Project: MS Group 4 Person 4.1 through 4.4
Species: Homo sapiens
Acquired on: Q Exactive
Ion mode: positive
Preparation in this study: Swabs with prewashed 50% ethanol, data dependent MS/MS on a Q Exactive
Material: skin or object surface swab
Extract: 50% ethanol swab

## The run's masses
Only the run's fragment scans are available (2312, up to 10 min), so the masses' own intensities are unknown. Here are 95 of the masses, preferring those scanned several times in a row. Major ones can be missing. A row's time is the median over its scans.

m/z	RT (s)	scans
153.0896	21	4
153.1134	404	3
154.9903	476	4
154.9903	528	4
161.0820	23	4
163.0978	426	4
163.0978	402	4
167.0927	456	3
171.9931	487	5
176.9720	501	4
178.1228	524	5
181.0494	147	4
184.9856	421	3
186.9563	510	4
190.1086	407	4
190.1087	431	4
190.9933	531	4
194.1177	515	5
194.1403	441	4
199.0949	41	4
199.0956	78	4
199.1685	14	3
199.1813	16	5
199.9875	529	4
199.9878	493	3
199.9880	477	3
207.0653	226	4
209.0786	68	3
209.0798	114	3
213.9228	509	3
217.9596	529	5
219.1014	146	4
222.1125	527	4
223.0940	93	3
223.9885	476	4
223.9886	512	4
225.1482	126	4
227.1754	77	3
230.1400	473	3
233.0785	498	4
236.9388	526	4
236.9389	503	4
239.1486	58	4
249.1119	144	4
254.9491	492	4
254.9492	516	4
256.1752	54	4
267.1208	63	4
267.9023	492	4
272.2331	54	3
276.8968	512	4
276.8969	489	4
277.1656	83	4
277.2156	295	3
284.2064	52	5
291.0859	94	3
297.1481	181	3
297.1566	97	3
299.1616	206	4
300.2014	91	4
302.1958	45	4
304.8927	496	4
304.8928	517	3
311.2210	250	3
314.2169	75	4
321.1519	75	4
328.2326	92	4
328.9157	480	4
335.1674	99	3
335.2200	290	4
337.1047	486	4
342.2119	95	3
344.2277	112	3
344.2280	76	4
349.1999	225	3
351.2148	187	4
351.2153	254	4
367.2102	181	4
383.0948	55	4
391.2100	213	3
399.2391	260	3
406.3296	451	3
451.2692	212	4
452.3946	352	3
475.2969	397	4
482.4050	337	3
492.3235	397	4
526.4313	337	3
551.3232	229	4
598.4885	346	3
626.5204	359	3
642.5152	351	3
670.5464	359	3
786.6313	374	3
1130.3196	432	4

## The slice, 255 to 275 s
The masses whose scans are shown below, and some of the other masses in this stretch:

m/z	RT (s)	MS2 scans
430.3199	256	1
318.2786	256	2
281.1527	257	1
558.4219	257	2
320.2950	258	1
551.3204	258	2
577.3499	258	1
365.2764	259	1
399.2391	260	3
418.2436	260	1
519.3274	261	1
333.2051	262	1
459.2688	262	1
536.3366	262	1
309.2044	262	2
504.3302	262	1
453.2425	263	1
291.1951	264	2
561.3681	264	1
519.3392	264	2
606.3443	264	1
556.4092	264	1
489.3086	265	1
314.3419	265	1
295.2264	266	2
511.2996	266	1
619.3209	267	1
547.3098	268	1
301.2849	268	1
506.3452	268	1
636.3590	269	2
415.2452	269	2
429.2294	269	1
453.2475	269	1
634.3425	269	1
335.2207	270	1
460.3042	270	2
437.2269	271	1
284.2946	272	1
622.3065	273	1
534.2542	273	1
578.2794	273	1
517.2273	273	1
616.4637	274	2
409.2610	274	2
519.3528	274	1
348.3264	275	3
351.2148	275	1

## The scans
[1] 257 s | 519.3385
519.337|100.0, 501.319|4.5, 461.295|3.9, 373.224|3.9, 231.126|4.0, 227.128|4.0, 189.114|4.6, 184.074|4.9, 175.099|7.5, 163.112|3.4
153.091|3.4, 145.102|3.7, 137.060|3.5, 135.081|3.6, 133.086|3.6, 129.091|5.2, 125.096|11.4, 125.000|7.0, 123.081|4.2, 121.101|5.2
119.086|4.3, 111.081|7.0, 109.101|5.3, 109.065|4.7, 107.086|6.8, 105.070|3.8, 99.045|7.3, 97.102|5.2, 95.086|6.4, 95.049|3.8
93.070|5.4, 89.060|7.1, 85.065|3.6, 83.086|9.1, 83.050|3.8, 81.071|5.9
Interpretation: Fragments with one fitting formula: 163.112 C11H15O+, 145.102 C11H13+, 135.081 C9H11O+, 129.091 C7H13O2+, 125.096 C8H13O+, 123.081 C8H11O+, 121.101 C9H13+, 119.086 C9H11+, 111.081 C7H11O+, 109.101 C8H13+, 109.065 C7H9O+, 107.086 C8H11+, 105.070 C8H9+, 99.045 C5H7O2+, 97.102 C7H13+, 95.086 C7H11+, 95.049 C6H7O+, 93.070 C7H9+, 89.060 C4H9O2+, 85.065 C5H9O+, 83.086 C6H11+, 83.050 C5H7O+, 81.071 C6H9+. Possible markers: 89.060 (polyethylene glycol unit). No formula scored well. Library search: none.

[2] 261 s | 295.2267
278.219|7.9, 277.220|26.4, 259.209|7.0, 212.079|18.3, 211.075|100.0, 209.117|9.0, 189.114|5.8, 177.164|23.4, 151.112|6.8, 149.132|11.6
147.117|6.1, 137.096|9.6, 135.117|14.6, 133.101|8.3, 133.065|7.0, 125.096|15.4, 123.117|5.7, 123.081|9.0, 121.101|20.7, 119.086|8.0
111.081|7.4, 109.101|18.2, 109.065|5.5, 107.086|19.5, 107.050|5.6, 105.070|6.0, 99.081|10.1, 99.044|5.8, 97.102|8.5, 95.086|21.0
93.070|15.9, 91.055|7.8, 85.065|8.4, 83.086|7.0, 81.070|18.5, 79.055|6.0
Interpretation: C18H31O3+; most likely C18H30O3 as [M+H]+. No structure assigned.
Assigned peaks:
  79.055 = C6H7+
  81.070 = C6H9+
  83.086 = C6H11+
  85.065 = C5H9O+
  91.055 = C7H7+
  93.070 = C7H9+
  95.086 = C7H11+
  97.102 = C7H13+ loss of C11H18O3
  99.044 = C5H7O2+ loss of C13H24O
  99.081 = C6H11O+ loss of C12H20O2
  105.070 = C8H9+ loss of C10H22O3
  107.050 = C7H7O+ loss of C11H24O2
  107.086 = C8H11+ loss of C10H20O3
  109.065 = C7H9O+ loss of C11H22O2
  109.101 = C8H13+ loss of C10H18O3
  111.081 = C7H11O+ loss of C11H20O2
  119.086 = C9H11+ loss of C9H20O3
  121.101 = C9H13+ loss of C9H18O3
  123.081 = C8H11O+ loss of C10H20O2
  123.117 = C9H15+ loss of C9H16O3
  125.096 = C8H13O+ loss of C10H18O2
  133.065 = C9H9O+
  135.117 = C10H15+ loss of C8H16O3
  137.096 = C9H13O+ loss of C9H18O2
  147.117 = C11H15+ loss of C7H16O3
  149.132 = C11H17+ loss of C7H14O3
  151.112 = C10H15O+ loss of C8H16O2
  177.164 = C13H21+ loss of C5H10O3
  209.117 = C12H17O3+ loss of C6H14

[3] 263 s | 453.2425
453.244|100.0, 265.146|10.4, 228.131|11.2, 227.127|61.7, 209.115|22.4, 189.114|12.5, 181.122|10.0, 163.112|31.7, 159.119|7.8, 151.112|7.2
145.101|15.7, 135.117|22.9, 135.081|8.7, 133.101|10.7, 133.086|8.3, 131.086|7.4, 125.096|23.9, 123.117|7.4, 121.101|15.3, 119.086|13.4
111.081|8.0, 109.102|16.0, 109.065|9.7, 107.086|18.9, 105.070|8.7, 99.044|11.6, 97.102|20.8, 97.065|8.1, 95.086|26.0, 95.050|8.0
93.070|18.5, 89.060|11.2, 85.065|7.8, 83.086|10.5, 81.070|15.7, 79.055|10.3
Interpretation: The ion at 227.127 would be the monomer if this is a proton-bound dimer. Fragments with one fitting formula: 151.112 C10H15O+, 145.101 C11H13+, 135.117 C10H15+, 135.081 C9H11O+, 131.086 C10H11+, 125.096 C8H13O+, 123.117 C9H15+, 121.101 C9H13+, 119.086 C9H11+, 111.081 C7H11O+, 109.102 C8H13+, 109.065 C7H9O+, 107.086 C8H11+, 105.070 C8H9+, 99.044 C5H7O2+, 97.102 C7H13+, 97.065 C6H9O+, 95.086 C7H11+, 95.050 C6H7O+, 93.070 C7H9+, 89.060 C4H9O2+, 85.065 C5H9O+, 83.086 C6H11+, 81.070 C6H9+. Possible markers: 89.060 (polyethylene glycol unit). No formula scored well. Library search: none.

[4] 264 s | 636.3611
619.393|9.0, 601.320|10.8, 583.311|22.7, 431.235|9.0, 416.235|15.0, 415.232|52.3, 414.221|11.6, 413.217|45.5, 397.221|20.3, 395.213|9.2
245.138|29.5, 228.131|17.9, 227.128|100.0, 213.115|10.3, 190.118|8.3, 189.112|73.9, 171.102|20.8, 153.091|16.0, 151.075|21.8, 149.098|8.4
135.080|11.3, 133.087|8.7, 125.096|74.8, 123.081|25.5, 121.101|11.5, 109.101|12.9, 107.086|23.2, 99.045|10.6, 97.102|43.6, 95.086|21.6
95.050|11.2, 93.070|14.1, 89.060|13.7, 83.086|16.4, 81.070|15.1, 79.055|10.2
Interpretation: Best ion formula, uncertain: C30H54NO13+.
Assigned peaks:
  81.070 = C6H9+
  83.086 = C6H11+
  89.060 = C4H9O2+
  93.070 = C7H9+
  95.050 = C6H7O+
  95.086 = C7H11+
  97.102 = C7H13+
  99.045 = C5H7O2+
  107.086 = C8H11+
  109.101 = C8H13+
  121.101 = C9H13+
  123.081 = C8H11O+
  125.096 = C8H13O+
  135.080 = C9H11O+
  151.075 = C9H11O2+
  153.091 = C9H13O2+
  171.102 = C9H15O3+
  189.112 = C9H17O4+
  213.115 = C14H15NO+•
  227.128 = C12H19O4+
  245.138 = C12H21O5+
  397.221 = C21H33O7+
  413.217 = C21H33O8+
  415.232 = C21H35O8+
  583.311 = C30H47O11+ loss of 2 H2O + NH3
  601.320 = C30H49O12+ loss of H2O + NH3

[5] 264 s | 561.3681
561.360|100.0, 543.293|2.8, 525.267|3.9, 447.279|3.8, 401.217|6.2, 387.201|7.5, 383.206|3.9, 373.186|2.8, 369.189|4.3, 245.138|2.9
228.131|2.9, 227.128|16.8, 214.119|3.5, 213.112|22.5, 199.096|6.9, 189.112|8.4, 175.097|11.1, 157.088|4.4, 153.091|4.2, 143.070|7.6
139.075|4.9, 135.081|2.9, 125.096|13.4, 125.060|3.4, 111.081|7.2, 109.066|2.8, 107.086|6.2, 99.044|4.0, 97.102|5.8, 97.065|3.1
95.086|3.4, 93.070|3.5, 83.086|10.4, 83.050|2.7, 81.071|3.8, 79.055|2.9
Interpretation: Fragments with one fitting formula: 143.070 C7H11O3+, 135.081 C9H11O+, 125.096 C8H13O+, 125.060 C7H9O2+, 111.081 C7H11O+, 107.086 C8H11+, 99.044 C5H7O2+, 97.102 C7H13+, 97.065 C6H9O+, 95.086 C7H11+, 93.070 C7H9+, 83.086 C6H11+, 83.050 C5H7O+, 81.071 C6H9+, 79.055 C6H7+. No formula scored well. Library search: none.

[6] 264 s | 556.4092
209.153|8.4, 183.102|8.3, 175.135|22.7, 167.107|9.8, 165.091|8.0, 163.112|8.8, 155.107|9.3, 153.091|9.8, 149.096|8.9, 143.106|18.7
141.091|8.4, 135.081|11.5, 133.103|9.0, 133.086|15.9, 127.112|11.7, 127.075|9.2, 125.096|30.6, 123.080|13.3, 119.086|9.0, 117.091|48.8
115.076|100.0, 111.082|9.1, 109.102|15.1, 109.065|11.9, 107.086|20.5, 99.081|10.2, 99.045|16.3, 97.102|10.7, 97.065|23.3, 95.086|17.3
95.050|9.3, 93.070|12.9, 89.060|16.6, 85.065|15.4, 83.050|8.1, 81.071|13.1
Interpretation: Fragments with one fitting formula: 155.107 C9H15O2+, 149.096 C10H13O+, 143.106 C8H15O2+, 141.091 C8H13O2+, 135.081 C9H11O+, 127.112 C8H15O+, 127.075 C7H11O2+, 125.096 C8H13O+, 123.080 C8H11O+, 119.086 C9H11+, 117.091 C6H13O2+, 115.076 C6H11O2+, 109.102 C8H13+, 109.065 C7H9O+, 107.086 C8H11+, 99.081 C6H11O+, 99.045 C5H7O2+, 97.102 C7H13+, 97.065 C6H9O+, 95.086 C7H11+, 95.050 C6H7O+, 93.070 C7H9+, 89.060 C4H9O2+, 85.065 C5H9O+, 83.050 C5H7O+, 81.071 C6H9+. Possible markers: 89.060 (polyethylene glycol unit). No formula scored well. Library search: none.

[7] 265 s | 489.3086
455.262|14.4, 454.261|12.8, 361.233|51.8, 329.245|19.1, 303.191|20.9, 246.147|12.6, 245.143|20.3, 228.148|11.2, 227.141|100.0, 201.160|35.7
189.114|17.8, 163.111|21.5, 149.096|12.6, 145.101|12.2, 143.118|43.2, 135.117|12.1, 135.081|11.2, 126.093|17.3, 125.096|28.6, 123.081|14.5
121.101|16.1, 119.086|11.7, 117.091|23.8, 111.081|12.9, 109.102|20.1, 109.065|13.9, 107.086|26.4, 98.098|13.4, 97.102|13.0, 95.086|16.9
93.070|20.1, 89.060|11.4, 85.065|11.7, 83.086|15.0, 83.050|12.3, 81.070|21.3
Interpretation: Fragments with one fitting formula: 149.096 C10H13O+, 145.101 C11H13+, 143.118 C7H15N2O+, 135.117 C10H15+, 135.081 C9H11O+, 125.096 C8H13O+, 123.081 C8H11O+, 121.101 C9H13+, 119.086 C9H11+, 117.091 C6H13O2+, 111.081 C7H11O+, 109.102 C8H13+, 109.065 C7H9O+, 107.086 C8H11+, 97.102 C7H13+, 95.086 C7H11+, 93.070 C7H9+, 89.060 C4H9O2+, 85.065 C5H9O+, 83.086 C6H11+, 83.050 C5H7O+, 81.070 C6H9+. No formula scored well. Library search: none.

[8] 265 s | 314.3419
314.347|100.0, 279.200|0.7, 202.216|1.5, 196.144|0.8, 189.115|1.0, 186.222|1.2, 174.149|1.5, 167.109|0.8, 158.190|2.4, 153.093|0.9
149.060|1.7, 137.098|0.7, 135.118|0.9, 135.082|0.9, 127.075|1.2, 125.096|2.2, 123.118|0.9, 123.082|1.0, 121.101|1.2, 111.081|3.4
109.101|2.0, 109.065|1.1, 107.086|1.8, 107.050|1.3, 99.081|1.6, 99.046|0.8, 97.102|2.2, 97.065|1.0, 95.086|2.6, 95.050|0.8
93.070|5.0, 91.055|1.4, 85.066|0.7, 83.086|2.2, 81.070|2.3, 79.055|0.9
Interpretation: Tentative formulas, best first: C20H44NO+, score 0.78. If right, neutral C20H43NO, [M+H]+. Assuming C20H44NO+: fragment formulas: 202.216 C12H28NO+, 186.222 C12H28N+, 158.190 C10H24N+, 109.101 C8H13+, 99.081 C6H11O+, 97.102 C7H13+, 95.086 C7H11+, 83.086 C6H11+, 81.070 C6H9+. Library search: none.

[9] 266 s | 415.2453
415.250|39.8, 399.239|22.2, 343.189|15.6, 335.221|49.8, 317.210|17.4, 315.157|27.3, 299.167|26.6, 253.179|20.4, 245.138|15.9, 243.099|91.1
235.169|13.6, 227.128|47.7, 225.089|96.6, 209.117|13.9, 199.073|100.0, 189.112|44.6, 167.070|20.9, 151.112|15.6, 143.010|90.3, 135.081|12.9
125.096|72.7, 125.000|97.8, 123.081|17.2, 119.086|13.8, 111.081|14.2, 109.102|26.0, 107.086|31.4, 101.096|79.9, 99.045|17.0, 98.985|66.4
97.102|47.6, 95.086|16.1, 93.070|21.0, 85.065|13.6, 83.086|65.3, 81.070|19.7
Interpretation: [M+H]+ of C18H39O8P; probably bis(2-butoxyethyl) 2-(3-hydroxybutoxy)ethyl phosphate, CCCCOCCOP(=O)(OCCOCCCC)OCCOCCC(C)O or a near isomer. Likely class: Organic phosphoric acids and derivatives.
Ranked candidates for C18H39O8P [M+H]+:
  bis(2-butoxyethyl) 2-(3-hydroxybutoxy)ethyl phosphate, CCCCOCCOP(=O)(OCCOCCCC)OCCOCCC(C)O, p=18%
  bis(2-butoxyethyl) 2-(4-hydroxybutoxy)ethyl phosphate, CCCCOCCOP(=O)(OCCOCCCC)OCCOCCCCO, p=11%
  none of these, p=71%
Assigned peaks:
  81.070 = C6H9+
  83.086 = C6H11+
  85.065 = C5H9O+
  93.070 = C7H9+
  95.086 = C7H11+
  97.102 = C7H13+
  98.985 = H4O4P+
  99.045 = C5H7O2+
  101.096 = C6H13O+
  107.086 = C8H11+
  109.102 = C8H13+
  111.081 = C7H11O+
  119.086 = C9H11+
  123.081 = C8H11O+
  125.000 = C2H6O4P+
  125.096 = C8H13O+
  135.081 = C9H11O+
  143.010 = C2H8O5P+
  151.112 = C10H15O+
  167.070 = C9H11O3+
  189.112 = C9H17O4+
  199.073 = C6H16O5P+
  209.117 = C12H17O3+
  225.089 = C8H18O5P+ loss of C10H22O3
  227.128 = C12H19O4+
  235.169 = C15H23O2+
  243.099 = C8H20O6P+ loss of C10H20O2
  253.179 = C15H25O3+
  315.157 = C12H28O7P+ loss of C6H12O
  343.189 = C14H32O7P+ loss of C4H8O
  415.250 = C18H40O8P+ precursor

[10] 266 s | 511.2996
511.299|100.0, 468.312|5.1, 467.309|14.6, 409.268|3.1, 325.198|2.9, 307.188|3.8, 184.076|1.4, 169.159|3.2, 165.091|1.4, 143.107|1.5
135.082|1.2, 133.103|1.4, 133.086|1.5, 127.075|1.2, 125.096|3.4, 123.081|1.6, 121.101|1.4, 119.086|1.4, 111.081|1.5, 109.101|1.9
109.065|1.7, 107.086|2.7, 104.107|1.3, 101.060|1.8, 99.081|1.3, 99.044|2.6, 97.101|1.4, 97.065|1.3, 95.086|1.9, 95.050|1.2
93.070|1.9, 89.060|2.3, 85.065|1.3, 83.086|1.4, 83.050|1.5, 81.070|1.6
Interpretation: Fragments with one fitting formula: 169.159 C11H21O+, 165.091 C10H13O2+, 143.107 C8H15O2+, 127.075 C7H11O2+, 125.096 C8H13O+, 123.081 C8H11O+, 121.101 C9H13+, 119.086 C9H11+, 111.081 C7H11O+, 109.101 C8H13+, 109.065 C7H9O+, 107.086 C8H11+, 104.107 C5H14NO+, 101.060 C5H9O2+, 99.081 C6H11O+, 99.044 C5H7O2+, 97.101 C7H13+, 97.065 C6H9O+, 95.086 C7H11+, 95.050 C6H7O+, 93.070 C7H9+, 89.060 C4H9O2+, 85.065 C5H9O+, 83.086 C6H11+, 83.050 C5H7O+, 81.070 C6H9+. Possible markers: 89.060 (polyethylene glycol unit). No formula scored well. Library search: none.

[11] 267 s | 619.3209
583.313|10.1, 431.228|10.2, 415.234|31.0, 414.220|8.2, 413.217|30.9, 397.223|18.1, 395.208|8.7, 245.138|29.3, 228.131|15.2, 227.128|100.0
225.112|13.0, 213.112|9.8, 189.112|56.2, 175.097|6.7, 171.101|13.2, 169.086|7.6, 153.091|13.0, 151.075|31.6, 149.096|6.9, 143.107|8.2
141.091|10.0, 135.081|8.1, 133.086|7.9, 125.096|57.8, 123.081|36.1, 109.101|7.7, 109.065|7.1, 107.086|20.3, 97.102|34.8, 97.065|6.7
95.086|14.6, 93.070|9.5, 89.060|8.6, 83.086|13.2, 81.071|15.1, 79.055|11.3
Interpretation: Best ion formula, uncertain: C32H47N2O10+. The call may need more than this one scan.
Ranked candidates for C16H23NO5 [2M+H]+:
  COC(=O)C1(C(O)C2C=CCCC2)NC(=O)C2CCOC21C, p=27%
  CN1C(=O)C(CCO)C2(C)OC(=O)C12C(O)C1C=CCCC1, p=3%
  none of these, p=70%
Assigned peaks:
  79.055 = C6H7+
  81.071 = C6H9+
  83.086 = C6H11+
  89.060 = C4H9O2+
  93.070 = C7H9+
  95.086 = C7H11+
  97.065 = C6H9O+
  97.102 = C7H13+
  107.086 = C8H11+
  109.065 = C7H9O+
  109.101 = C8H13+
  123.081 = C8H11O+
  125.096 = C8H13O+
  135.081 = C9H11O+
  141.091 = C8H13O2+
  143.107 = C8H15O2+
  149.096 = C10H13O+
  151.075 = C9H11O2+
  153.091 = C9H13O2+
  169.086 = C9H13O3+
  171.101 = C9H15O3+
  175.097 = C8H15O4+
  189.112 = C9H17O4+
  213.112 = C11H17O4+
  225.112 = C12H17O4+
  227.128 = C12H19O4+
  245.138 = C12H21O5+
  395.208 = C21H31O7+
  397.223 = C21H33O7+
  413.217 = C21H33O8+
  415.234 = C21H35O8+
  431.228 = C21H35O9+ loss of C11H12N2O

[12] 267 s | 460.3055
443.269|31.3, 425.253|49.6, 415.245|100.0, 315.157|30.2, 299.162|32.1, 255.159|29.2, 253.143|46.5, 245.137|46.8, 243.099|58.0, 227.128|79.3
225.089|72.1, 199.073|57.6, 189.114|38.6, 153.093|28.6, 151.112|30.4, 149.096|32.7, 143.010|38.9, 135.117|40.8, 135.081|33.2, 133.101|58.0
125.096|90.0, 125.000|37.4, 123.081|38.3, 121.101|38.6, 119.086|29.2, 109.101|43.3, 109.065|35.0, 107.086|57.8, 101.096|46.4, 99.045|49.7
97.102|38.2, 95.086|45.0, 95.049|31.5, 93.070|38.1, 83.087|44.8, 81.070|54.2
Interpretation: Best ion formula, uncertain: C20H47NO8P+. This scan alone may not settle the call.
Assigned peaks:
  81.070 = C6H9+
  93.070 = C7H9+
  95.049 = C6H7O+
  95.086 = C7H11+
  97.102 = C7H13+
  99.045 = C5H7O2+
  101.096 = C6H13O+
  107.086 = C8H11+
  109.065 = C7H9O+
  109.101 = C8H13+
  119.086 = C9H11+
  121.101 = C9H13+
  123.081 = C8H11O+
  125.000 = C2H6O4P+
  125.096 = C8H13O+
  135.081 = C9H11O+
  135.117 = C10H15+
  143.010 = C2H8O5P+
  149.096 = C10H13O+
  151.112 = C10H15O+
  189.114 = C12H15NO+•
  199.073 = C6H16O5P+
  225.089 = C8H18O5P+
  227.128 = C12H19O4+
  243.099 = C8H20O6P+
  253.143 = C14H21O4+
  299.162 = C12H28O6P+ loss of C8H19NO2
  315.157 = C12H28O7P+ loss of C8H19NO
  415.245 = C18H40O8P+ loss of C2H7N

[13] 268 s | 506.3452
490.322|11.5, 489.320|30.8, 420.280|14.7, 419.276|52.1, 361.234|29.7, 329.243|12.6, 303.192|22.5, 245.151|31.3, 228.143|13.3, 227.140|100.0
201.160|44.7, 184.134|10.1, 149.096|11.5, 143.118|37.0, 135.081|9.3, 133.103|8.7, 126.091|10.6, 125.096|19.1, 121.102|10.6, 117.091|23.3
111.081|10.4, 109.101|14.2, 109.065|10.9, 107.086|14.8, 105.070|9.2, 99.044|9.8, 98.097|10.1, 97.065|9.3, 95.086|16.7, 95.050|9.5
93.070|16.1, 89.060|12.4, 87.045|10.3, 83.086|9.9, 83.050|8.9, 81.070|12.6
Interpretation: Losses from the precursor: NH3 to 489.320. Fragments with one fitting formula: 149.096 C10H13O+, 143.118 C7H15N2O+, 135.081 C9H11O+, 126.091 C7H12NO+, 125.096 C8H13O+, 121.102 C9H13+, 117.091 C6H13O2+, 111.081 C7H11O+, 109.101 C8H13+, 109.065 C7H9O+, 107.086 C8H11+, 105.070 C8H9+, 99.044 C5H7O2+, 98.097 C6H12N+, 97.065 C6H9O+, 95.086 C7H11+, 95.050 C6H7O+, 93.070 C7H9+, 89.060 C4H9O2+, 87.045 C4H7O2+, 83.086 C6H11+, 81.070 C6H9+. Tentative formulas, best first: C24H48N3O8+, score 0.11. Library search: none.

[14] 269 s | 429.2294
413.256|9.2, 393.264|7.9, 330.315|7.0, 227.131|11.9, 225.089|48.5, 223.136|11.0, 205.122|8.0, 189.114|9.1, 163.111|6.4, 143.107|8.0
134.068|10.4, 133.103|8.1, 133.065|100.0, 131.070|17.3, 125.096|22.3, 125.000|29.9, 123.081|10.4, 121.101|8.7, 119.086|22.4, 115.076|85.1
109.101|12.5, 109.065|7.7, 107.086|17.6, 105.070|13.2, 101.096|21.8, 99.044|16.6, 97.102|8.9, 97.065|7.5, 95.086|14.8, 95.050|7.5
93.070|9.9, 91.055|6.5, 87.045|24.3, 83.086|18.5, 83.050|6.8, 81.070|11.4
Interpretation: Fragments with one fitting formula: 143.107 C8H15O2+, 131.070 C6H11O3+, 125.096 C8H13O+, 123.081 C8H11O+, 121.101 C9H13+, 119.086 C9H11+, 115.076 C6H11O2+, 109.101 C8H13+, 109.065 C7H9O+, 107.086 C8H11+, 105.070 C8H9+, 101.096 C6H13O+, 99.044 C5H7O2+, 97.102 C7H13+, 97.065 C6H9O+, 95.086 C7H11+, 95.050 C6H7O+, 93.070 C7H9+, 91.055 C7H7+, 87.045 C4H7O2+, 83.086 C6H11+, 83.050 C5H7O+, 81.070 C6H9+. No formula scored well. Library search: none.

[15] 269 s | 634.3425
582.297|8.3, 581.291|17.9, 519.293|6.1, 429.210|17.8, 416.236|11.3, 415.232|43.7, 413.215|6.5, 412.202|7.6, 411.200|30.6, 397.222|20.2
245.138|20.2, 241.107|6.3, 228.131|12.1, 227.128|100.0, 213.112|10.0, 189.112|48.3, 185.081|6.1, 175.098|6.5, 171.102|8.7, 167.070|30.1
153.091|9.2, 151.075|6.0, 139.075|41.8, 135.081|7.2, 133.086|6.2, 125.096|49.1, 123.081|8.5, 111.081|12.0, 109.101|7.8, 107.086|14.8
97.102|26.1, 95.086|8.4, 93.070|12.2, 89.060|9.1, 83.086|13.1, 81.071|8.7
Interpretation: Best ion formula, uncertain: C30H52NO13+.
Assigned peaks:
  81.071 = C6H9+
  83.086 = C6H11+
  89.060 = C4H9O2+
  93.070 = C7H9+
  95.086 = C7H11+
  97.102 = C7H13+
  107.086 = C8H11+
  109.101 = C8H13+
  111.081 = C7H11O+
  123.081 = C8H11O+
  125.096 = C8H13O+
  135.081 = C9H11O+
  139.075 = C8H11O2+
  151.075 = C9H11O2+
  153.091 = C9H13O2+
  167.070 = C9H11O3+
  171.102 = C9H15O3+
  185.081 = C9H13O4+
  189.112 = C9H17O4+
  213.112 = C11H17O4+
  227.128 = C12H19O4+
  241.107 = C12H17O5+
  245.138 = C12H21O5+
  397.222 = C21H33O7+
  411.200 = C21H31O8+
  415.232 = C21H35O8+

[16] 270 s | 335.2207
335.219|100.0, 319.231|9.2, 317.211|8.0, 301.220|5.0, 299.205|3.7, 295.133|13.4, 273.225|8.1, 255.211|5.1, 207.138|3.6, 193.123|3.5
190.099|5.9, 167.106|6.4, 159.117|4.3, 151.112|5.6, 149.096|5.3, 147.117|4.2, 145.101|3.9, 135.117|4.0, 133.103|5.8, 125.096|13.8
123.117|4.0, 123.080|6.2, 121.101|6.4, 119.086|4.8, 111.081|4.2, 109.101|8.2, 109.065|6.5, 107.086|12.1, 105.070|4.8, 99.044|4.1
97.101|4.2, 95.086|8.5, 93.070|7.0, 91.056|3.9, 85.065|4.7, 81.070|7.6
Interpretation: Losses from the precursor: H2O to 317.211. Fragments with one fitting formula: 159.117 C12H15+, 149.096 C10H13O+, 147.117 C11H15+, 145.101 C11H13+, 135.117 C10H15+, 125.096 C8H13O+, 123.117 C9H15+, 123.080 C8H11O+, 121.101 C9H13+, 119.086 C9H11+, 111.081 C7H11O+, 109.101 C8H13+, 109.065 C7H9O+, 107.086 C8H11+, 105.070 C8H9+, 99.044 C5H7O2+, 97.101 C7H13+, 95.086 C7H11+, 93.070 C7H9+, 85.065 C5H9O+, 81.070 C6H9+. No formula scored well. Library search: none.

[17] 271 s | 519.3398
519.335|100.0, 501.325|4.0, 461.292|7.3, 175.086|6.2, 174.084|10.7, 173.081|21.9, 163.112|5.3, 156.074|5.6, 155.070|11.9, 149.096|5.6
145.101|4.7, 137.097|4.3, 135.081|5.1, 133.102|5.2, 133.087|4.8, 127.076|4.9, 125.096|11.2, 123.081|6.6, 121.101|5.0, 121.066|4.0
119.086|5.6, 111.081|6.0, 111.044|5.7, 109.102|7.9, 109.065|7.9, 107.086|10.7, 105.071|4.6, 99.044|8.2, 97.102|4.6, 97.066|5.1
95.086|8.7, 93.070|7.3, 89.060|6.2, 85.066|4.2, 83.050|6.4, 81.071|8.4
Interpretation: Fragments with one fitting formula: 163.112 C11H15O+, 155.070 C8H11O3+, 149.096 C10H13O+, 145.101 C11H13+, 135.081 C9H11O+, 127.076 C7H11O2+, 125.096 C8H13O+, 123.081 C8H11O+, 121.101 C9H13+, 119.086 C9H11+, 111.081 C7H11O+, 111.044 C6H7O2+, 109.102 C8H13+, 109.065 C7H9O+, 107.086 C8H11+, 99.044 C5H7O2+, 97.066 C6H9O+, 95.086 C7H11+, 93.070 C7H9+, 89.060 C4H9O2+, 83.050 C5H7O+, 81.071 C6H9+. Possible markers: 89.060 (polyethylene glycol unit). No formula scored well. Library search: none.

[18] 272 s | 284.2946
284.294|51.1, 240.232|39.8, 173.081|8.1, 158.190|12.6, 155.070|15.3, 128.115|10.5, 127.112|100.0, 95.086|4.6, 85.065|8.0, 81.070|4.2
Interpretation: C18H38NO+; most likely C18H37NO as [M+H]+. No structure assigned.
Assigned peaks:
  81.070 = C6H9+
  85.065 = C5H9O+ loss of C13H29N
  95.086 = C7H11+
  127.112 = C8H15O+ loss of C10H23N
  158.190 = C10H24N+ loss of C8H14O
  240.232 = C15H30NO+ loss of C3H8
  284.294 = C18H38NO+ precursor

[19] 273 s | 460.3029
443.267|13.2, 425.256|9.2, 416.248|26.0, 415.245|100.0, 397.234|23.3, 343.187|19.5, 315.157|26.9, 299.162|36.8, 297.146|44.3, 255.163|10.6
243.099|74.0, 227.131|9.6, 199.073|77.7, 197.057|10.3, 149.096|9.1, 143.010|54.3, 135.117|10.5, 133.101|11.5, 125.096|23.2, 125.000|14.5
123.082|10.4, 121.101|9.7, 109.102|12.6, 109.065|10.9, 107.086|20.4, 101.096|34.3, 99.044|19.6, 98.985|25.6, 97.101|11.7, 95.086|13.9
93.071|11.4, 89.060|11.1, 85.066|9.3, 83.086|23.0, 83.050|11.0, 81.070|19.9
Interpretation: C20H47NO8P+; most likely C20H43O8P as [M+NH4]+. No structure assigned.
Assigned peaks:
  81.070 = C6H9+
  83.050 = C5H7O+
  83.086 = C6H11+
  89.060 = C4H9O2+
  93.071 = C7H9+
  95.086 = C7H11+
  97.101 = C7H13+
  98.985 = H4O4P+
  99.044 = C5H7O2+
  101.096 = C6H13O+
  107.086 = C8H11+
  109.065 = C7H9O+
  109.102 = C8H13+
  121.101 = C9H13+
  125.000 = C2H6O4P+
  125.096 = C8H13O+
  135.117 = C10H15+
  143.010 = C2H8O5P+
  149.096 = C10H13O+
  197.057 = C6H14O5P+
  199.073 = C6H16O5P+
  243.099 = C8H20O6P+
  299.162 = C12H28O6P+ loss of C8H19NO2
  315.157 = C12H28O7P+ loss of C8H19NO
  343.187 = C14H32O7P+ loss of C6H15NO
  397.234 = C18H38O7P+
  415.245 = C18H40O8P+ loss of C2H7N

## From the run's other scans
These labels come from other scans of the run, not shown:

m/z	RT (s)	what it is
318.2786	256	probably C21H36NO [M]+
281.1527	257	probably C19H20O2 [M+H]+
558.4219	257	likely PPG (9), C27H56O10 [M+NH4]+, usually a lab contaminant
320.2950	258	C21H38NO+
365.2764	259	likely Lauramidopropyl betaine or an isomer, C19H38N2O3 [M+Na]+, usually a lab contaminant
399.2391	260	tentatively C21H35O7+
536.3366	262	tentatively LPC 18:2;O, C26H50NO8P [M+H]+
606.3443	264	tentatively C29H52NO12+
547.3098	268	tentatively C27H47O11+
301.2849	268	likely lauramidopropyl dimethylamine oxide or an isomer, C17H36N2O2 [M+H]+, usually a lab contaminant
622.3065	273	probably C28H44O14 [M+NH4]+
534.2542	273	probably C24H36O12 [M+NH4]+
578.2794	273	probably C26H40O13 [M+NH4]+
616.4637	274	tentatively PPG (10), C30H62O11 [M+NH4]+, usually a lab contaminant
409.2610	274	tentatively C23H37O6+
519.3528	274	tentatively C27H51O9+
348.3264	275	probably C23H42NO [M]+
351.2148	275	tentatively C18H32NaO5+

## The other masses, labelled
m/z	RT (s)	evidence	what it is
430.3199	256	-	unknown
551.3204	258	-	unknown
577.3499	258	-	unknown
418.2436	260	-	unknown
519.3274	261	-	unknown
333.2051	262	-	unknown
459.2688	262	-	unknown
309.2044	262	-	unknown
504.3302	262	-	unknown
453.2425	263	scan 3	unknown
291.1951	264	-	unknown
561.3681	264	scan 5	unknown
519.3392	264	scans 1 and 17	unknown
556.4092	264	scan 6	unknown
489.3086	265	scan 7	unknown
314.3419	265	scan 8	unknown
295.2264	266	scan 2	probably C18H30O3 [M+H]+
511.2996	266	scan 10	unknown
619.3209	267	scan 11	tentatively C32H47N2O10+
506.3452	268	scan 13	unknown
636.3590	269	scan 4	tentatively C30H54NO13+
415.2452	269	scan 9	likely bis(2-butoxyethyl) 2-(3-hydroxybutoxy)ethyl phosphate or an isomer, C18H39O8P [M+H]+, usually a lab contaminant
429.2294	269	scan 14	unknown
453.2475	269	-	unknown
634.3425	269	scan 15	tentatively C30H52NO13+
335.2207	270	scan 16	unknown
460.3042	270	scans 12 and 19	probably C20H43O8P [M+NH4]+
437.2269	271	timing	probably [M+Na]+ of the molecule that gives 415.2452 (C18H39O8P), usually a lab contaminant
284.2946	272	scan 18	probably C18H37NO [M+H]+
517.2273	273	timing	probably [M+H]+ of the molecule that gives 534.2542 (C24H36O12)

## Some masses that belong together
- At 269 s, 2 masses probably come from one molecule, likely bis(2-butoxyethyl) 2-(3-hydroxybutoxy)ethyl phosphate or an isomer (C18H39O8P), usually a lab contaminant: 415.2452 [M+H]+ and 437.2269 [M+Na]+.
- At 273 s, 2 masses probably come from one molecule, C24H36O12: 534.2542 [M+NH4]+ and 517.2273 [M+H]+.